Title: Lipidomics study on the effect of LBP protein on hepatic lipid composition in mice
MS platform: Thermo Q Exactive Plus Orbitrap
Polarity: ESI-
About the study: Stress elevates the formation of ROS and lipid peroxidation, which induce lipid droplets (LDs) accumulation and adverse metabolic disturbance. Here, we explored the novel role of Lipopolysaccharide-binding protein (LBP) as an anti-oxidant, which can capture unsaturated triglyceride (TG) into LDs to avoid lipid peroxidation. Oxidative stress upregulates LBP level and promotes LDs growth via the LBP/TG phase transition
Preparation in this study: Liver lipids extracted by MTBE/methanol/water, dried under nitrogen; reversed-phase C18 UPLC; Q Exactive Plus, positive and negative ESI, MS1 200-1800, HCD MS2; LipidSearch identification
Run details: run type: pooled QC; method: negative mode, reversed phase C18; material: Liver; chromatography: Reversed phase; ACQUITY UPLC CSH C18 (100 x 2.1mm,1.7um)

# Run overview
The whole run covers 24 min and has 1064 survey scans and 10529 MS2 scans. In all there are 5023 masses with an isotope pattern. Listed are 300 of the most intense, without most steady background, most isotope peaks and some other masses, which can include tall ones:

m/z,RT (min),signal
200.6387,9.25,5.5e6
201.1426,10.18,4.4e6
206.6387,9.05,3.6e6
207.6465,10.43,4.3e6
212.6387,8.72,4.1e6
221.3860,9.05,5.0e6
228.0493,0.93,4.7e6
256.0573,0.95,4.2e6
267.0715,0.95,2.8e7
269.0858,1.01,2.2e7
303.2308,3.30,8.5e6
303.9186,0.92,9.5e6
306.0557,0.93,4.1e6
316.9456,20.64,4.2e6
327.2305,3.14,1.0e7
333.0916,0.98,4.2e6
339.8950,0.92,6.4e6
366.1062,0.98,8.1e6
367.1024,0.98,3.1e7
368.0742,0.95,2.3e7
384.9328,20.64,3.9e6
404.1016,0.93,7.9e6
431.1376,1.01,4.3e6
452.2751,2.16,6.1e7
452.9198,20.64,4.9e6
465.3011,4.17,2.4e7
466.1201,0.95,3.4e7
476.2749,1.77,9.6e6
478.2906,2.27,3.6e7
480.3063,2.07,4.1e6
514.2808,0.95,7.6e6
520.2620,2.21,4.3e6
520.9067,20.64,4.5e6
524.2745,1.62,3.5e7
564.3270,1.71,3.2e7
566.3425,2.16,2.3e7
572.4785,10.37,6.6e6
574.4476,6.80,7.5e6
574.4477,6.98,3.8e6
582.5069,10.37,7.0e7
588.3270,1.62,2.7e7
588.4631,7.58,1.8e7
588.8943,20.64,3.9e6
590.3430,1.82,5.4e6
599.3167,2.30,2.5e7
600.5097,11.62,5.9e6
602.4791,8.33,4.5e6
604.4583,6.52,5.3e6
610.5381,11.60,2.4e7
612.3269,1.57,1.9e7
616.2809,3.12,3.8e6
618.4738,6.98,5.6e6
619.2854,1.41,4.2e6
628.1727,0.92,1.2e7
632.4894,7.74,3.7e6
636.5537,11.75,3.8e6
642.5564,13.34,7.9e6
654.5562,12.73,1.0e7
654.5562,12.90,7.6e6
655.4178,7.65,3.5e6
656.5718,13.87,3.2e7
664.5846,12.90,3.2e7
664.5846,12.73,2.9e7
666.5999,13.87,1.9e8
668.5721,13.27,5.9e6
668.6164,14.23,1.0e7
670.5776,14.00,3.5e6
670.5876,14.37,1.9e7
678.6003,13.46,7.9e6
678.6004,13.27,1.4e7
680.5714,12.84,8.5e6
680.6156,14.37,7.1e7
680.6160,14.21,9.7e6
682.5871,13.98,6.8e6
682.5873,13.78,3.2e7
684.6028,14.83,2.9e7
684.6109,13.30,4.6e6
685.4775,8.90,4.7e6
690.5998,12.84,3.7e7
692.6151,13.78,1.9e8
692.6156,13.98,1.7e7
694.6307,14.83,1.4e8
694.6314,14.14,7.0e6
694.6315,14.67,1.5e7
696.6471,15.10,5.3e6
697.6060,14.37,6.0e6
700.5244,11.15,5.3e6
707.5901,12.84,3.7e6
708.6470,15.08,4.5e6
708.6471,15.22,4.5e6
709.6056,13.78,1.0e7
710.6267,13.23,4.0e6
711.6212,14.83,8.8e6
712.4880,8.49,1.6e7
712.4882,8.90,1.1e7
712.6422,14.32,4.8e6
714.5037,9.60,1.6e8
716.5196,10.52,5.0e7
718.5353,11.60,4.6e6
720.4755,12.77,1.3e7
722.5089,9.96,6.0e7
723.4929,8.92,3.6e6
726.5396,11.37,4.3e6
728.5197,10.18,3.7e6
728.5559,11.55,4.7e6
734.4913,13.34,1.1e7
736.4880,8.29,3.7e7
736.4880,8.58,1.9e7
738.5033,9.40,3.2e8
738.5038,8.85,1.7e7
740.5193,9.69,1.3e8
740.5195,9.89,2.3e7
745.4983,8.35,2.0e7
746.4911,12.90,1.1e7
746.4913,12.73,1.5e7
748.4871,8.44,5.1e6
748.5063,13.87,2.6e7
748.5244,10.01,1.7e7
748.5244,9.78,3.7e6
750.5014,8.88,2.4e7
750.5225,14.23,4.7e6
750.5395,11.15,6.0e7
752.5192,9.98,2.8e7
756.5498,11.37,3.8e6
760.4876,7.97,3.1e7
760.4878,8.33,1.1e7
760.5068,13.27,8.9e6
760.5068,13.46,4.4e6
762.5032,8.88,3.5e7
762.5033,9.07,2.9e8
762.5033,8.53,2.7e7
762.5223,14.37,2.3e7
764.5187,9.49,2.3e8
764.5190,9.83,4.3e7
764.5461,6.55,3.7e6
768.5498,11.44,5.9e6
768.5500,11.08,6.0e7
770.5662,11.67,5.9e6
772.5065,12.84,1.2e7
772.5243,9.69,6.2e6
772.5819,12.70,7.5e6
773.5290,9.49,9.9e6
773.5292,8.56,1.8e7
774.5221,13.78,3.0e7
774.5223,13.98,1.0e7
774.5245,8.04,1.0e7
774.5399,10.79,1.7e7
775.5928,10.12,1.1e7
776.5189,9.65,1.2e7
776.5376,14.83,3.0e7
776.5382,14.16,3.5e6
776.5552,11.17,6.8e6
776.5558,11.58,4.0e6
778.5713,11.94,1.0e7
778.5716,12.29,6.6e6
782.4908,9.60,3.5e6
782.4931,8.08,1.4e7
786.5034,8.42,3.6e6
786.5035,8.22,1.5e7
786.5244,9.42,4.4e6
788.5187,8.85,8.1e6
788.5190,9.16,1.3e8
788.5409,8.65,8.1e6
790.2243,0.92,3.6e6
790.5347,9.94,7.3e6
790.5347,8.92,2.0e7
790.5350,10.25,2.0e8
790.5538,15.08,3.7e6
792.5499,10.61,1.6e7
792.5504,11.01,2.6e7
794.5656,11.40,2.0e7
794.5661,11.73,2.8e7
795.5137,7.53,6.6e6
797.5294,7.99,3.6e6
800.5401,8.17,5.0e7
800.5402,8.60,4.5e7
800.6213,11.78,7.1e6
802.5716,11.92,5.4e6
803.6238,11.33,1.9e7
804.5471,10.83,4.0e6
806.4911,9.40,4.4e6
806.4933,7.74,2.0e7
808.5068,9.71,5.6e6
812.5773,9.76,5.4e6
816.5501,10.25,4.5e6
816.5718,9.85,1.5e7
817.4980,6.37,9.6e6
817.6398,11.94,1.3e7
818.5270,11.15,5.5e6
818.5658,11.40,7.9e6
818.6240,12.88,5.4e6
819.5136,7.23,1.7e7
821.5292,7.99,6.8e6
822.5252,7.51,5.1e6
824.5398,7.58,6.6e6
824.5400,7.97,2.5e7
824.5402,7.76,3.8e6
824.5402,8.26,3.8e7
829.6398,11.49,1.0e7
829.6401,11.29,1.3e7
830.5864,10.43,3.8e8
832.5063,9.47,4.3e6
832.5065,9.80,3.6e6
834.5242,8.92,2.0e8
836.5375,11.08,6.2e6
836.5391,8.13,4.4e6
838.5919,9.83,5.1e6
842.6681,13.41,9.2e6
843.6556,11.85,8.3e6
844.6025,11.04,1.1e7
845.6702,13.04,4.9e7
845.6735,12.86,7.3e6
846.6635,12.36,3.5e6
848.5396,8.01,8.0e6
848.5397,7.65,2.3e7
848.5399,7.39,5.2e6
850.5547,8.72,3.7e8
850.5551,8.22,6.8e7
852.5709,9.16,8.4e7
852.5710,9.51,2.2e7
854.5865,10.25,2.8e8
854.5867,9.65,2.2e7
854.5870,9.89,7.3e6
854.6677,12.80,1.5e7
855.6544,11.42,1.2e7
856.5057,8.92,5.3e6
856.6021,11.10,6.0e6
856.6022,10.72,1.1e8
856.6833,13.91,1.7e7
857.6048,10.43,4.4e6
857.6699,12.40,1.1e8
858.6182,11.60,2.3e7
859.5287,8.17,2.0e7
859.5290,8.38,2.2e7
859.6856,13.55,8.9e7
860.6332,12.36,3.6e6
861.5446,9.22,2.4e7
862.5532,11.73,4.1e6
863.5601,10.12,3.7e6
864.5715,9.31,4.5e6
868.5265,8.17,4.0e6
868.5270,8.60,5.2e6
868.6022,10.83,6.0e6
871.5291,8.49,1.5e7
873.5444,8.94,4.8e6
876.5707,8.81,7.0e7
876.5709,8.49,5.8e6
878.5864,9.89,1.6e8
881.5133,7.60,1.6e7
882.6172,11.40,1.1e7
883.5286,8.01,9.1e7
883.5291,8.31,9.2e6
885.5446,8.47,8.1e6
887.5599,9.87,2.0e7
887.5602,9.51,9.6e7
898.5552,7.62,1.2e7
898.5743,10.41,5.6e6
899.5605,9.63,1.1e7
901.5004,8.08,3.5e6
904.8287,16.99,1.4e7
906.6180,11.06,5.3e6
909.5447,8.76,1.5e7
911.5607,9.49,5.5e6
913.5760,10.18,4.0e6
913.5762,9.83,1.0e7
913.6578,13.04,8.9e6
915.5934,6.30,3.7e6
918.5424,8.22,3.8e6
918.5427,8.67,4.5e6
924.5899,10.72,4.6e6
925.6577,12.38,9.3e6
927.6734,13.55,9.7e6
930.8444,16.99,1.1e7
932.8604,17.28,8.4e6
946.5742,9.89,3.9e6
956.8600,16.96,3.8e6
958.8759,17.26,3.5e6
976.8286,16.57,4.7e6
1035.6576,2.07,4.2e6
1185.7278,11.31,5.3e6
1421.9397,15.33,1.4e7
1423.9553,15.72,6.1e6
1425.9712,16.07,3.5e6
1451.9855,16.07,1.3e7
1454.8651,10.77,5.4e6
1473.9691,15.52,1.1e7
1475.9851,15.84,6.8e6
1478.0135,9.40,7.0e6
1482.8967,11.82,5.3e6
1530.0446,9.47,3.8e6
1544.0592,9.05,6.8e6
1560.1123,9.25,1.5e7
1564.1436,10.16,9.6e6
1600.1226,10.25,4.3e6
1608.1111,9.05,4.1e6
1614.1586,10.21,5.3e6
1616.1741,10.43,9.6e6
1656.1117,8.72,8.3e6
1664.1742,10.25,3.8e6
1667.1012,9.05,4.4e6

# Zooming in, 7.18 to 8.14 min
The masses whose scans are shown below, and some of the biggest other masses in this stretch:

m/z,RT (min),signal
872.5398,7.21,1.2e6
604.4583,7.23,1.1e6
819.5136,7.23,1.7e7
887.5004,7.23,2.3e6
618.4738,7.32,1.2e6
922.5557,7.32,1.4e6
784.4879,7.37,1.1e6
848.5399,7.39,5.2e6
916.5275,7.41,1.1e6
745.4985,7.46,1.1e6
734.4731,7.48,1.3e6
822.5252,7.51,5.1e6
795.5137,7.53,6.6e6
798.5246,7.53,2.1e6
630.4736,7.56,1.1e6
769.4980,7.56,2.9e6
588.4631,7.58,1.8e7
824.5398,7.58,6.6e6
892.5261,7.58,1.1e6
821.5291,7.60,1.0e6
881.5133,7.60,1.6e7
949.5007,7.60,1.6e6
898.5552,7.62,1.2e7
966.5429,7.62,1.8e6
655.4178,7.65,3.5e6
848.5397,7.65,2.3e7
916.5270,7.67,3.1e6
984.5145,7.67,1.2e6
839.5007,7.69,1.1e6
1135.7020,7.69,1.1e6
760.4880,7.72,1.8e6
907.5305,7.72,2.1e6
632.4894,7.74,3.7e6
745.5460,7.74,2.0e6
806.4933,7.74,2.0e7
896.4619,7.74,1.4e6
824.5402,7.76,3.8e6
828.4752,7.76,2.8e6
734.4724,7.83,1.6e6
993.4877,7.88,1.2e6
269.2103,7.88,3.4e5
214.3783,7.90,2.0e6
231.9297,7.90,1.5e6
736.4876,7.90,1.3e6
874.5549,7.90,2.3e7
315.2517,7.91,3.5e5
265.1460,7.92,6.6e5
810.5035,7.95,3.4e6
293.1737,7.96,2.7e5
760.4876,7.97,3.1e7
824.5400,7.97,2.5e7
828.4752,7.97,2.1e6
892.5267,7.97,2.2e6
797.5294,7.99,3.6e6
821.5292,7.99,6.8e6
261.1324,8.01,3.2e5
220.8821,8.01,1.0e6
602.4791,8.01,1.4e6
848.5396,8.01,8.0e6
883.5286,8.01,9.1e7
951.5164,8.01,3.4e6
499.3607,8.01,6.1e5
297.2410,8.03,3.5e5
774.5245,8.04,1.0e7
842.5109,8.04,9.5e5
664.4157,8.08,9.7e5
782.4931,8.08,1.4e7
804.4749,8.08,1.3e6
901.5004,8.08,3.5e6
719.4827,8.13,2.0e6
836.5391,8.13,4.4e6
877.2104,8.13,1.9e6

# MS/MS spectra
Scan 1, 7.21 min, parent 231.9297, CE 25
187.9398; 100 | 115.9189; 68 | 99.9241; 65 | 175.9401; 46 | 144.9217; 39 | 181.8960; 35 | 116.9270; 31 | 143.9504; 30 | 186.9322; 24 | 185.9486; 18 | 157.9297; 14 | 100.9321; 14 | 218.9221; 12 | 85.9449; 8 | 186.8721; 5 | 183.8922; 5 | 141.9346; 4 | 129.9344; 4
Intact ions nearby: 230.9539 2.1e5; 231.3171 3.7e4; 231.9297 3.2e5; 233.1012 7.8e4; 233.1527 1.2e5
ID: Likely inorganic or metal-containing ion.

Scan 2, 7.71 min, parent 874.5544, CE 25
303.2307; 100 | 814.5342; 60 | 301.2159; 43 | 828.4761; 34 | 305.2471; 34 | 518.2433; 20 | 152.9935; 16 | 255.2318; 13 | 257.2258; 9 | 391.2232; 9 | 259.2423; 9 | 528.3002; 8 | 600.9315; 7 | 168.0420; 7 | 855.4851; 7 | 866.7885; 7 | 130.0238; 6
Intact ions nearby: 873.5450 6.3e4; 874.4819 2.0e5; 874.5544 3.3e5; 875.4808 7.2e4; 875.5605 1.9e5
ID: PC 40:8, C48H80NO8P, [M+HCOO]-; phosphatidylcholine by its class-specific fragments.
Annotated peaks: 168.0420 C4H11NO4P-; 255.2318 C16H31O2-; 257.2258 C19H29-; 301.2159 C20H29O2-; 303.2307 C20H31O2-; 305.2471 C20H33O2-; 391.2232 C19H36O6P-; 814.5342 C47H77NO8P- (loss of C2H4O2)

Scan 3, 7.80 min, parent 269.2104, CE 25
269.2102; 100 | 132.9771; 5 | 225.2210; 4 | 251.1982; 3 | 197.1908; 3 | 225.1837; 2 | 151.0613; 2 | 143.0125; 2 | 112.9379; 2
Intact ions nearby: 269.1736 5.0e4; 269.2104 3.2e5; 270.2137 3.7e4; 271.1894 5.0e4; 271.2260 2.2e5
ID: Best ion formula, uncertain: C16H29O3-.

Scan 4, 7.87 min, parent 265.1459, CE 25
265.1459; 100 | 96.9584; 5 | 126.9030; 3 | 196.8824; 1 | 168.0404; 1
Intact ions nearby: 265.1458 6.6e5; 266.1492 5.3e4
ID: Likely inorganic or metal-containing ion. This scan alone may not settle the call.

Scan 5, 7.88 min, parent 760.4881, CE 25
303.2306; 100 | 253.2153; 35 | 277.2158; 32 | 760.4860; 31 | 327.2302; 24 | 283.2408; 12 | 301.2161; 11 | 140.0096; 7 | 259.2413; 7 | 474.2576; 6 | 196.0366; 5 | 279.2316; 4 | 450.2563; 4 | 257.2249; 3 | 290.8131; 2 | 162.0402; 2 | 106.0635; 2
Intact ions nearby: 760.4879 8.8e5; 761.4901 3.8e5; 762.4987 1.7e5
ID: Lipid: PE 38:7 (C43H72NO8P, [M-H]-). Sum composition; the individual chains are not resolved.
Annotated peaks: 196.0366 C5H11NO5P-; 253.2153 C16H29O2-; 259.2413 C19H31-; 277.2158 C18H29O2-; 283.2408 C21H31-; 303.2306 C20H31O2-; 327.2302 C22H31O2-; 474.2576 C23H41NO7P-; 760.4860 precursor

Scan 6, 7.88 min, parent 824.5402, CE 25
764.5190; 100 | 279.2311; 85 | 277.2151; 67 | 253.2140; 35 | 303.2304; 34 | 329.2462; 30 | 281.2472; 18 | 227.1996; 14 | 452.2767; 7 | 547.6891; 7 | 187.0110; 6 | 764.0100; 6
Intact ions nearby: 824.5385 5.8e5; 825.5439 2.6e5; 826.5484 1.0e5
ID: [M+HCOO]- of PC 36:5, C44H78NO8P (rule-based lipid annotation).
Annotated peaks: 227.1996 C14H27O2-; 277.2151 C18H29O2-; 279.2311 C18H31O2-; 281.2472 C18H33O2-; 303.2304 C20H31O2-; 329.2462 C22H33O2-; 452.2767 C28H38NO4-; 764.5190 C43H75NO8P- (loss of C2H4O2)

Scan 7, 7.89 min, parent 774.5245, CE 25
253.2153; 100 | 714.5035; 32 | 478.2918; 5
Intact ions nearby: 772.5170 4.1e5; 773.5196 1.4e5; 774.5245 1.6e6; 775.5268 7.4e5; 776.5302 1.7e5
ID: PC 16:1_16:1, C40H76NO8P, [M+HCOO]-; phosphatidylcholine by its class-specific fragments. Chain lengths come from the fragments; sn-positions and double-bond positions are open.
Annotated peaks: 253.2153 C16H29O2-; 714.5035 C39H73NO8P- (loss of C2H4O2)

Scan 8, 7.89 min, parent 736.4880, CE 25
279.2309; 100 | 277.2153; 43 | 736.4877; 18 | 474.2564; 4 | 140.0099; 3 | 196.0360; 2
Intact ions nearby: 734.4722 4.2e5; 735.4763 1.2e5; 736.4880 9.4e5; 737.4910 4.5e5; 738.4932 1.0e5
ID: PE 18:2_18:3, C41H72NO8P, [M-H]-; phosphatidylethanolamine by its class-specific fragments. Double-bond positions are not determined.
Annotated peaks: 277.2153 C18H29O2-; 279.2309 C18H31O2-; 736.4877 precursor

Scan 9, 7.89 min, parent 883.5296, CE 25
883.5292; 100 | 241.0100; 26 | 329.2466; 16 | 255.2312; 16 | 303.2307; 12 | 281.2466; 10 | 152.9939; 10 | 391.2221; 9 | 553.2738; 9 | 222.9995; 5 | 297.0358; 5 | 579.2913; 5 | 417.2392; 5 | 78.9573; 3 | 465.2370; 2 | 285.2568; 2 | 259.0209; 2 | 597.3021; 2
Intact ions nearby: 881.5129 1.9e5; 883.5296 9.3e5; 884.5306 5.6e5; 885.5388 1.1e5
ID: phosphatidylinositol; PI 38:5; C47H81O13P; [M-H]-.
Annotated peaks: 152.9939 C3H6O5P-; 222.9995 C6H8O7P-; 241.0100 C6H10O8P-; 255.2312 C16H31O2-; 259.0209 C6H12O9P-; 281.2466 C18H33O2-; 285.2568 C21H33-; 297.0358 C9H14O9P-; 303.2307 C20H31O2-; 329.2466 C22H33O2-; 391.2221 C19H36O6P-; 465.2370 C25H38O6P-; 553.2738 C25H46O11P-; 579.2913 C27H48O11P-; 883.5292 precursor

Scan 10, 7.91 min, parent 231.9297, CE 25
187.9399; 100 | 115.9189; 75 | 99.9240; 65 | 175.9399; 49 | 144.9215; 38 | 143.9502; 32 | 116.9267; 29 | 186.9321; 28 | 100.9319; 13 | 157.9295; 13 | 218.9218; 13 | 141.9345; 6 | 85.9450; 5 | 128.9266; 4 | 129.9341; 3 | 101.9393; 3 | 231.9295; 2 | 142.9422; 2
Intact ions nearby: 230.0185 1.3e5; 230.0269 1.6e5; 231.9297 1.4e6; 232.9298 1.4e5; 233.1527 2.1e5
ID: Likely inorganic or metal-containing ion.

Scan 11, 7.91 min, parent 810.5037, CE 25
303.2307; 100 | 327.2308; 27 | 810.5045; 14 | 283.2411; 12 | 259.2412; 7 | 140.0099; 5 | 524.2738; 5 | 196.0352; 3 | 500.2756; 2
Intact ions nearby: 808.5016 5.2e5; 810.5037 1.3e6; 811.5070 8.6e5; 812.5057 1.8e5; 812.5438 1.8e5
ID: [M-H]- of PE 20:4_22:6, C47H74NO8P (rule-based lipid annotation).
Annotated peaks: 140.0099 C2H7NO4P-; 259.2412 C19H31-; 283.2411 C21H31-; 303.2307 C20H31O2-; 327.2308 C22H31O2-; 524.2738 C27H43NO7P-; 810.5045 precursor

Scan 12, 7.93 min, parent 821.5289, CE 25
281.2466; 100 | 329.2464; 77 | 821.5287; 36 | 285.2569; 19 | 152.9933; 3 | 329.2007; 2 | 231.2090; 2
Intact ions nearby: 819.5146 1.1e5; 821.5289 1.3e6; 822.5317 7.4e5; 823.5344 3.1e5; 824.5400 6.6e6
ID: Lipid: PG 18:1_22:5 (C46H79O10P, [M-H]-).
Annotated peaks: 281.2466 C18H33O2-; 285.2569 C21H33-; 329.2464 C22H33O2-; 821.5287 precursor

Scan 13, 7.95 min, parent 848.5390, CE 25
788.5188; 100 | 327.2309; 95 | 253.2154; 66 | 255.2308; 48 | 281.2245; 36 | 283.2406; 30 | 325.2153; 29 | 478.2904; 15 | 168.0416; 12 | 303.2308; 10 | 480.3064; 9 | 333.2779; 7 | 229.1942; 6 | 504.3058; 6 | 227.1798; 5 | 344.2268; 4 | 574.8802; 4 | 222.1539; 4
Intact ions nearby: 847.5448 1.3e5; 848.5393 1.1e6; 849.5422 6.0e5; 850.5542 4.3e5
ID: Lipid: PC 16:1_22:6 (C46H78NO8P, [M+HCOO]-).
Annotated peaks: 168.0416 C4H11NO4P-; 227.1798 C17H23-; 229.1942 C17H25-; 253.2154 C16H29O2-; 255.2308 C16H31O2-; 281.2245 C21H29-; 283.2406 C21H31-; 303.2308 C20H31O2-; 325.2153 C22H29O2-; 327.2309 C22H31O2-; 333.2779 C22H37O2-; 478.2904 C23H45NO7P-; 480.3064 C23H47NO7P-; 504.3058 C25H47NO7P-; 788.5188 C45H75NO8P- (loss of C2H4O2)

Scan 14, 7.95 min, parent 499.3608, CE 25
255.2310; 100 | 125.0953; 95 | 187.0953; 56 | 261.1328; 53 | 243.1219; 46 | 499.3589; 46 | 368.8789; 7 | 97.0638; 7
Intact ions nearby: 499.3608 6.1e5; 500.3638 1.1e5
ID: The ion is C28H51O7-. Likely class: Glycerolipids.
Annotated peaks: 125.0953 C8H13O-; 187.0953 C9H15O4-; 243.1219 C12H19O5-; 255.2310 C16H31O2-; 261.1328 C12H21O6-; 499.3589 precursor

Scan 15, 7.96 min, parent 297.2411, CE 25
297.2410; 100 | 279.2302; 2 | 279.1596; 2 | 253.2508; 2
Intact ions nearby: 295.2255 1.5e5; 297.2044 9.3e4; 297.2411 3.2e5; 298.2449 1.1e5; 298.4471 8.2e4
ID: The ion is C18H33O3-.
Annotated peaks: 253.2508 C17H33O- (loss of CO2); 279.2302 C18H31O2- (loss of H2O); 297.2410 precursor

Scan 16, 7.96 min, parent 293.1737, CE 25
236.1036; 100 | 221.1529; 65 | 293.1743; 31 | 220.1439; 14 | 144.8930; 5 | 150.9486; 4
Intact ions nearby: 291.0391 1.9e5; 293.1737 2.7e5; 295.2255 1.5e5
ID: C17H25O4-; most likely C17H26O4 as [M-H]-. No structure assigned.
Annotated peaks: 221.1529 C14H21O2- (loss of C3H4O2); 236.1036 C13H16O4-•; 293.1743 precursor
Ranked candidates for C17H26O4 [M-H]-: CC(C)(C)C1=CC(O)(CCC(=O)O)C=C(C(C)(C)C)C1=O: 0.37; CCOC(=O)C1=CC(O)(C(C)(C)C)C(=O)C(C(C)(C)C)=C1: 0.04; (3,5-ditert-butyl-4-hydroxyphenyl) 3-hydroxypropanoate, CC(C)(C)c1cc(OC(=O)CCO)cc(C(C)(C)C)c1O: 0.04; none of these: 0.55

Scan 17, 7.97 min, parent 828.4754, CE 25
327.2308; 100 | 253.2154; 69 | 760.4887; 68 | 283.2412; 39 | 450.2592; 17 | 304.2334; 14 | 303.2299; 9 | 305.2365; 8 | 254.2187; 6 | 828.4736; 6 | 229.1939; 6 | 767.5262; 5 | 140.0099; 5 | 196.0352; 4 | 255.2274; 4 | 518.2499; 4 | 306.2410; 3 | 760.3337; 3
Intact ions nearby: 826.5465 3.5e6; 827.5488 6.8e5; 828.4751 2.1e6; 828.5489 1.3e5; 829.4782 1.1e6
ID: Appears at about the same time as scan 5, and the two masses fit one molecule, C43H72NO8P, as [M-H]- there and [M-H+HCOONa]- here. Lipid PE 38:7 (C43H72NO8P, [M-H+HCOONa]-); chains and positions are not fixed. Another ion of the same compound would help confirm this.
Annotated peaks: 229.1939 C17H25-; 253.2154 C16H29O2-; 283.2412 C21H31-; 303.2299 C20H31O2-; 327.2308 C22H31O2-; 760.4887 C43H71NO8P- (loss of CHNaO2); 828.4736 precursor

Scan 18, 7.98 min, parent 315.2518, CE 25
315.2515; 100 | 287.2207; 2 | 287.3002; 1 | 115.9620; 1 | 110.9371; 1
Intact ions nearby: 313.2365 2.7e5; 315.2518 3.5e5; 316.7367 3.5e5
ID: Best ion formula, uncertain: C18H35O4-.

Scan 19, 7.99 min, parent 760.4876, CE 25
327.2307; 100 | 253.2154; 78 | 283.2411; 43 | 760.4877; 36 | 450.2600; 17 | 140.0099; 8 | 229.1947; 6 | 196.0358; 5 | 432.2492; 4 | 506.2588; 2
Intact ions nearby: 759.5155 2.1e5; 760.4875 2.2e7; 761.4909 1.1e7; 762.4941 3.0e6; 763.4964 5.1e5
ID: PE 16:1_22:6, C43H72NO8P, [M-H]-; phosphatidylethanolamine by its class-specific fragments.
Annotated peaks: 140.0099 C2H7NO4P-; 196.0358 C5H11NO5P-; 229.1947 C17H25-; 253.2154 C16H29O2-; 283.2411 C21H31-; 327.2307 C22H31O2-; 432.2492 C21H39NO6P-; 450.2600 C21H41NO7P-; 760.4877 precursor

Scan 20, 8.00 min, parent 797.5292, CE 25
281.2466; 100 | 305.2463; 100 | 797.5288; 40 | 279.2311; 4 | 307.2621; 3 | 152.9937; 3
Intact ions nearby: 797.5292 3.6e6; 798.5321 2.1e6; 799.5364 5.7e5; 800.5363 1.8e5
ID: PG 18:1_20:3, C44H79O10P, [M-H]-; phosphatidylglycerol (or its isomer BMP) by its class-specific fragments.
Annotated peaks: 281.2466 C18H33O2-; 305.2463 C20H33O2-; 797.5288 precursor

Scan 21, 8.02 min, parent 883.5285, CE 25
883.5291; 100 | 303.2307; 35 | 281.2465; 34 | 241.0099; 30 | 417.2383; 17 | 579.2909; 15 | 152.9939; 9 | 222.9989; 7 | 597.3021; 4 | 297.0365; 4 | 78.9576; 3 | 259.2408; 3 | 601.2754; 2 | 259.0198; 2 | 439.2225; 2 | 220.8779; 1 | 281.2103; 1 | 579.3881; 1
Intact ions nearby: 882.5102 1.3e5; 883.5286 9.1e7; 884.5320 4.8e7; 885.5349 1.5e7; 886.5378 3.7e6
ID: PI 18:1_20:4, C47H81O13P, [M-H]-; phosphatidylinositol by its class-specific fragments.
Annotated peaks: 78.9576 O3P-; 152.9939 C3H6O5P-; 222.9989 C6H8O7P-; 241.0099 C6H10O8P-; 259.0198 C6H12O9P-; 259.2408 C19H31-; 281.2465 C18H33O2-; 297.0365 C9H14O9P-; 303.2307 C20H31O2-; 417.2383 C21H38O6P-; 439.2225 C23H36O6P-; 579.2909 C27H48O11P-; 601.2754 C29H46O11P-; 883.5291 precursor

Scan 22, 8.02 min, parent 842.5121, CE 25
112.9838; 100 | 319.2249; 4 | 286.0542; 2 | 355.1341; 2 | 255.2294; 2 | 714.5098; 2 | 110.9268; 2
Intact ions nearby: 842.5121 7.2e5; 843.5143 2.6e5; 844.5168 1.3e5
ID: Elutes with scan 7, and together they fit one molecule, C40H76NO8P, as [M+HCOO]- there and [M+HCOO+HCOONa]- here. That would make the ion C42H78NNaO12P-.
Annotated peaks: 112.9838 C2H2NaO4-

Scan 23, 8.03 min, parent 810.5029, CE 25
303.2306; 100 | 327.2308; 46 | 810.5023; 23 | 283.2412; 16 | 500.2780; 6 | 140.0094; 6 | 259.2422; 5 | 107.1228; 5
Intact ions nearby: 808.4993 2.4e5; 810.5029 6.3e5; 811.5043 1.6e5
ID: [M-H]- of PE 20:4_22:6, C47H74NO8P (rule-based lipid annotation).
Annotated peaks: 283.2412 C21H31-; 303.2306 C20H31O2-; 327.2308 C22H31O2-; 500.2780 C32H38NO4-; 810.5023 precursor

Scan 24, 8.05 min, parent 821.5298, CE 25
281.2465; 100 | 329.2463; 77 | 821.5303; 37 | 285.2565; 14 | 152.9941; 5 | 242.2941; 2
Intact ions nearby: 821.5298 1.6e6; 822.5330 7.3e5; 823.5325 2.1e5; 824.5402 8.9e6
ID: phosphatidylglycerol (or its isomer BMP); PG 18:1_22:5; C46H79O10P; [M-H]-.
Annotated peaks: 152.9941 C3H6O5P-; 281.2465 C18H33O2-; 285.2565 C21H33-; 329.2463 C22H33O2-; 821.5303 precursor

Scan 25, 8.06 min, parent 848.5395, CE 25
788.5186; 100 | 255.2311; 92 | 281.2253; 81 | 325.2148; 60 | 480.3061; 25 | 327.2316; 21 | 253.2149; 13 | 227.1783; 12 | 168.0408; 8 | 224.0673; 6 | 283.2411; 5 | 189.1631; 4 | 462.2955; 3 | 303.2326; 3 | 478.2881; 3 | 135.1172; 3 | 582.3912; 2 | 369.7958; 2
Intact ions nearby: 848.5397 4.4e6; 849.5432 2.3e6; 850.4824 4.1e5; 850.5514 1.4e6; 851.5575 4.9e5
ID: The fragments point to phosphatidylcholine: PC 16:1_22:6, C46H78NO8P, [M+HCOO]-.
Annotated peaks: 224.0673 C7H15NO5P-; 227.1783 C17H23-; 253.2149 C16H29O2-; 255.2311 C16H31O2-; 281.2253 C21H29-; 283.2411 C21H31-; 325.2148 C22H29O2-; 480.3061 C23H47NO7P-; 788.5186 C45H75NO8P- (loss of C2H4O2)

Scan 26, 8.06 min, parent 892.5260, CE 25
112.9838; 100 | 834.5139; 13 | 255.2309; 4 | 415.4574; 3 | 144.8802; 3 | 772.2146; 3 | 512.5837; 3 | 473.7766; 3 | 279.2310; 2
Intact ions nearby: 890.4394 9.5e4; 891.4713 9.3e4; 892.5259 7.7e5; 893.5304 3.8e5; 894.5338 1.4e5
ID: Comes out with scan 6, and together they fit one molecule, C44H78NO8P, as [M+HCOO]- there and [M+HCOO+HCOONa]- here. So this ion is probably C46H80NNaO12P-.
Annotated peaks: 112.9838 C2H2NaO4-

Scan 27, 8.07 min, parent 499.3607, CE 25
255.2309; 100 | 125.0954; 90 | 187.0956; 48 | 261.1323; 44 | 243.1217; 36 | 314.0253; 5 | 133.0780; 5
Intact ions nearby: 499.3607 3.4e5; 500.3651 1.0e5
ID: The ion is C28H51O7-.
Annotated peaks: 125.0954 C8H13O-; 187.0956 C9H15O4-; 243.1217 C12H19O5-; 255.2309 C16H31O2-; 261.1323 C12H21O6-

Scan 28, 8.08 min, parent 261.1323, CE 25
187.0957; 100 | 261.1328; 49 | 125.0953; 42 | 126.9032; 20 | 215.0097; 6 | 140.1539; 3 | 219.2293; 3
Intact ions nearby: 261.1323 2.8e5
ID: The ion is C12H21O6-. This scan alone may not settle the call.
Annotated peaks: 125.0953 C8H13O- (loss of C4H8O5); 187.0957 C9H15O4- (loss of C3H6O2); 261.1328 precursor

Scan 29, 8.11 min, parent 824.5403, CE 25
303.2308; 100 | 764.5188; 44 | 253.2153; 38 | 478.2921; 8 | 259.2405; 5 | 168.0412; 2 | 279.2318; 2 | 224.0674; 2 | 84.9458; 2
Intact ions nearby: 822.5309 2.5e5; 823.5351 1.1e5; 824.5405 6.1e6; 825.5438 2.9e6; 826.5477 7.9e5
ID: phosphatidylcholine; PC 16:1_20:4; C44H78NO8P; [M+HCOO]-.
Annotated peaks: 253.2153 C16H29O2-; 259.2405 C19H31-; 303.2308 C20H31O2-; 764.5188 C43H75NO8P- (loss of C2H4O2)

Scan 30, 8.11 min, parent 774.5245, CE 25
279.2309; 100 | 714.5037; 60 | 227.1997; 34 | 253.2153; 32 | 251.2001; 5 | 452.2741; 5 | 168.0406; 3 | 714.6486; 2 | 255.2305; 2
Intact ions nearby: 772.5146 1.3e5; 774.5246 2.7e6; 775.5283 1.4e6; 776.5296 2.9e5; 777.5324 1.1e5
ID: Level 3: PC 32:2 | C40H76NO8P | [M+HCOO]-.
Annotated peaks: 227.1997 C14H27O2-; 251.2001 C16H27O2-; 253.2153 C16H29O2-; 279.2309 C18H31O2-; 452.2741 C21H43NO7P-; 714.5037 C39H73NO8P- (loss of C2H4O2)

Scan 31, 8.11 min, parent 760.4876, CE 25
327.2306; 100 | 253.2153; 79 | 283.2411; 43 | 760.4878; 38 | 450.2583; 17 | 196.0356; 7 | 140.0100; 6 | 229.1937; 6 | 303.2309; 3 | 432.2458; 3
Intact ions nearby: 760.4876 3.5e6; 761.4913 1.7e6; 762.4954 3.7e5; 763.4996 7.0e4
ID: Lipid: PE 16:1_22:6 (C43H72NO8P, [M-H]-).
Annotated peaks: 140.0100 C2H7NO4P-; 196.0356 C5H11NO5P-; 229.1937 C17H25-; 253.2153 C16H29O2-; 283.2411 C21H31-; 327.2306 C22H31O2-; 450.2583 C21H41NO7P-; 760.4878 precursor

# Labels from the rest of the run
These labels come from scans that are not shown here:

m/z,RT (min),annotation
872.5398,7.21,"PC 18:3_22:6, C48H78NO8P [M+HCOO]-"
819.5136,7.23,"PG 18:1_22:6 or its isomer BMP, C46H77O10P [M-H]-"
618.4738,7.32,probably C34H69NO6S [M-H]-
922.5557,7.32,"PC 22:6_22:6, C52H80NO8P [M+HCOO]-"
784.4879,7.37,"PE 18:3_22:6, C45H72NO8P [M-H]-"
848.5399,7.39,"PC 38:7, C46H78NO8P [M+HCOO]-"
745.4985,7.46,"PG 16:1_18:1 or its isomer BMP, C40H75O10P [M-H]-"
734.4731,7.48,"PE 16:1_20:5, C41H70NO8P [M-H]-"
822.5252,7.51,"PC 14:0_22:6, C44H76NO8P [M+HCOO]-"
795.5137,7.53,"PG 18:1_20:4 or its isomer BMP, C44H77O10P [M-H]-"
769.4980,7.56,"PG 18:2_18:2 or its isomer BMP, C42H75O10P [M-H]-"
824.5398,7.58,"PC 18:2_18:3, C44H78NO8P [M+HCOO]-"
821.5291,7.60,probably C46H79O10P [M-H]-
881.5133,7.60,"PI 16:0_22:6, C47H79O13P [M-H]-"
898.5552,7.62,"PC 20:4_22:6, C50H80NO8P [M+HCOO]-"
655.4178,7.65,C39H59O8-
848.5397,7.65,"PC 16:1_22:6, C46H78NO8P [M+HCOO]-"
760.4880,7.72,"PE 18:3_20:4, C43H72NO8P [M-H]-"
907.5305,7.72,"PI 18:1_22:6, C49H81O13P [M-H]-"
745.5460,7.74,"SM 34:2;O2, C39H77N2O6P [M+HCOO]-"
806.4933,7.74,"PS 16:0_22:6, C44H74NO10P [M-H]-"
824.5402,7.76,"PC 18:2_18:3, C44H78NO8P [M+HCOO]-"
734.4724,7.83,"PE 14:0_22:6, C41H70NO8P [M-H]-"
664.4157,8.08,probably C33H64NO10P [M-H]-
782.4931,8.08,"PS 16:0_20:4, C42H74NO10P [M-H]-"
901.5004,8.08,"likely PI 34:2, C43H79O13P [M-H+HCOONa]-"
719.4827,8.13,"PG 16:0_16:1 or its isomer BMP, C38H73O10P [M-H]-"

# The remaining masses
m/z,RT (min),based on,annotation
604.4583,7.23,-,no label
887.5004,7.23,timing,probably [M-H+HCOONa]- of the molecule that gives 819.5136 (PG 18:1_22:6 or its isomer BMP)
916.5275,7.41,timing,probably [M+HCOO+HCOONa]- of the molecule that gives 848.5399 (PC 38:7)
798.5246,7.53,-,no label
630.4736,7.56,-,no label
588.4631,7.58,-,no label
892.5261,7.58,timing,probably [M+HCOO+HCOONa]- of the molecule that gives 824.5398 (PC 18:2_18:3)
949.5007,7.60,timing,probably [M-H+HCOONa]- of the molecule that gives 881.5133 (PI 16:0_22:6)
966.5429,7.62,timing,probably [M+HCOO+HCOONa]- of the molecule that gives 898.5552 (PC 20:4_22:6)
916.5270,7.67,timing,probably [M+HCOO+HCOONa]- of the molecule that gives 848.5397 (PC 16:1_22:6)
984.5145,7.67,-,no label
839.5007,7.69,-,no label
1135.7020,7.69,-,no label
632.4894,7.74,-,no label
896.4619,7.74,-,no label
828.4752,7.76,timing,probably [M+Na-2H]- of the molecule that gives 806.4933 (PS 16:0_22:6)
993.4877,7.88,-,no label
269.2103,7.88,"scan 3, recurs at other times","tentatively C16H29O3- (perhaps background, or a peak's tail)"
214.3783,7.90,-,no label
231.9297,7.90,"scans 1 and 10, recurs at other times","probably an inorganic or metal-containing ion (perhaps background, or a peak's tail)"
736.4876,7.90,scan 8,"PE 18:2_18:3, C41H72NO8P [M-H]-"
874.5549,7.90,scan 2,"PC 40:8, C48H80NO8P [M+HCOO]-"
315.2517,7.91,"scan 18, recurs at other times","tentatively C18H35O4- (perhaps background, or a peak's tail)"
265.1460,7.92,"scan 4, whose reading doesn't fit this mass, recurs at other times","no label (perhaps background, or a peak's tail)"
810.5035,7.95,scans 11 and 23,"PE 20:4_22:6, C47H74NO8P [M-H]-"
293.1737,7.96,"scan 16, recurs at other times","probably C17H26O4 [M-H]- (perhaps background, or a peak's tail)"
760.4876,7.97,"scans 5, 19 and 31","PE 38:7, C43H72NO8P [M-H]-"
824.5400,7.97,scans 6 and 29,"PC 36:5, C44H78NO8P [M+HCOO]-"
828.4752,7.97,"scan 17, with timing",probably [M-H+HCOONa]- of the molecule that gives 760.4876 (PE 38:7)
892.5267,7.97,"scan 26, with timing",probably [M+HCOO+HCOONa]- of the molecule that gives 824.5400 (PC 36:5)
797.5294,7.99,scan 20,"PG 18:1_20:3 or its isomer BMP, C44H79O10P [M-H]-"
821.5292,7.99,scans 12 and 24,"PG 18:1_22:5 or its isomer BMP, C46H79O10P [M-H]-"
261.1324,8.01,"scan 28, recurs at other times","probably C12H21O6- (perhaps background, or a peak's tail)"
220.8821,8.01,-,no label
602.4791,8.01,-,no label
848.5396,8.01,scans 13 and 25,"PC 16:1_22:6, C46H78NO8P [M+HCOO]-"
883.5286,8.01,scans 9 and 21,"PI 38:5, C47H81O13P [M-H]-"
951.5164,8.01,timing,probably [M-H+HCOONa]- of the molecule that gives 883.5286 (PI 38:5)
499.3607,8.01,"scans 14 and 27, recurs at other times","C28H51O7- (perhaps background, or a peak's tail)"
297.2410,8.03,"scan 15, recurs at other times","C18H33O3- (perhaps background, or a peak's tail)"
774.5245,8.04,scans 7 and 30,"PC 16:1_16:1, C40H76NO8P [M+HCOO]-"
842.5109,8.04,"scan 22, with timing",probably [M+HCOO+HCOONa]- of the molecule that gives 774.5245 (PC 16:1_16:1)
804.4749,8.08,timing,probably [M+Na-2H]- of the molecule that gives 782.4931 (PS 16:0_20:4)
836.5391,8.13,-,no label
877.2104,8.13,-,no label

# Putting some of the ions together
- At 7.23 min, 2 masses probably come from one molecule, PG 18:1_22:6 or its isomer BMP (C46H77O10P): 819.5136 [M-H]- and 887.5004 [M-H+HCOONa]-.
- At 7.39 min, 2 masses probably come from one molecule, PC 38:7 (C46H78NO8P): 848.5399 [M+HCOO]- and 916.5275 [M+HCOO+HCOONa]-.
- At 7.58 min, 2 masses probably come from one molecule, PC 18:2_18:3 (C44H78NO8P): 824.5398 [M+HCOO]- and 892.5261 [M+HCOO+HCOONa]-.
- At 7.60 min, 2 masses probably come from one molecule, PI 16:0_22:6 (C47H79O13P): 881.5133 [M-H]- and 949.5007 [M-H+HCOONa]-.
- At 7.62 min, 2 masses probably come from one molecule, PC 20:4_22:6 (C50H80NO8P): 898.5552 [M+HCOO]- and 966.5429 [M+HCOO+HCOONa]-.
- At 7.65 min, 2 masses probably come from one molecule, PC 16:1_22:6 (C46H78NO8P): 848.5397 [M+HCOO]- and 916.5270 [M+HCOO+HCOONa]-.
- At 7.74 min, 2 masses probably come from one molecule, PS 16:0_22:6 (C44H74NO10P): 806.4933 [M-H]- and 828.4752 [M+Na-2H]-.
- At 7.97 min, 2 masses probably come from one molecule, PE 38:7 (C43H72NO8P): 760.4876 [M-H]- and 828.4752 [M-H+HCOONa]-.
- At 7.97 min, 2 masses probably come from one molecule, PC 36:5 (C44H78NO8P): 824.5400 [M+HCOO]- and 892.5267 [M+HCOO+HCOONa]-.
- At 8.01 min, 2 masses probably come from one molecule, PI 38:5 (C47H81O13P): 883.5286 [M-H]- and 951.5164 [M-H+HCOONa]-.
- At 8.04 min, 2 masses probably come from one molecule, PC 16:1_16:1 (C40H76NO8P): 774.5245 [M+HCOO]- and 842.5109 [M+HCOO+HCOONa]-.
- At 8.08 min, 2 masses probably come from one molecule, PS 16:0_20:4 (C42H74NO10P): 782.4931 [M-H]- and 804.4749 [M+Na-2H]-.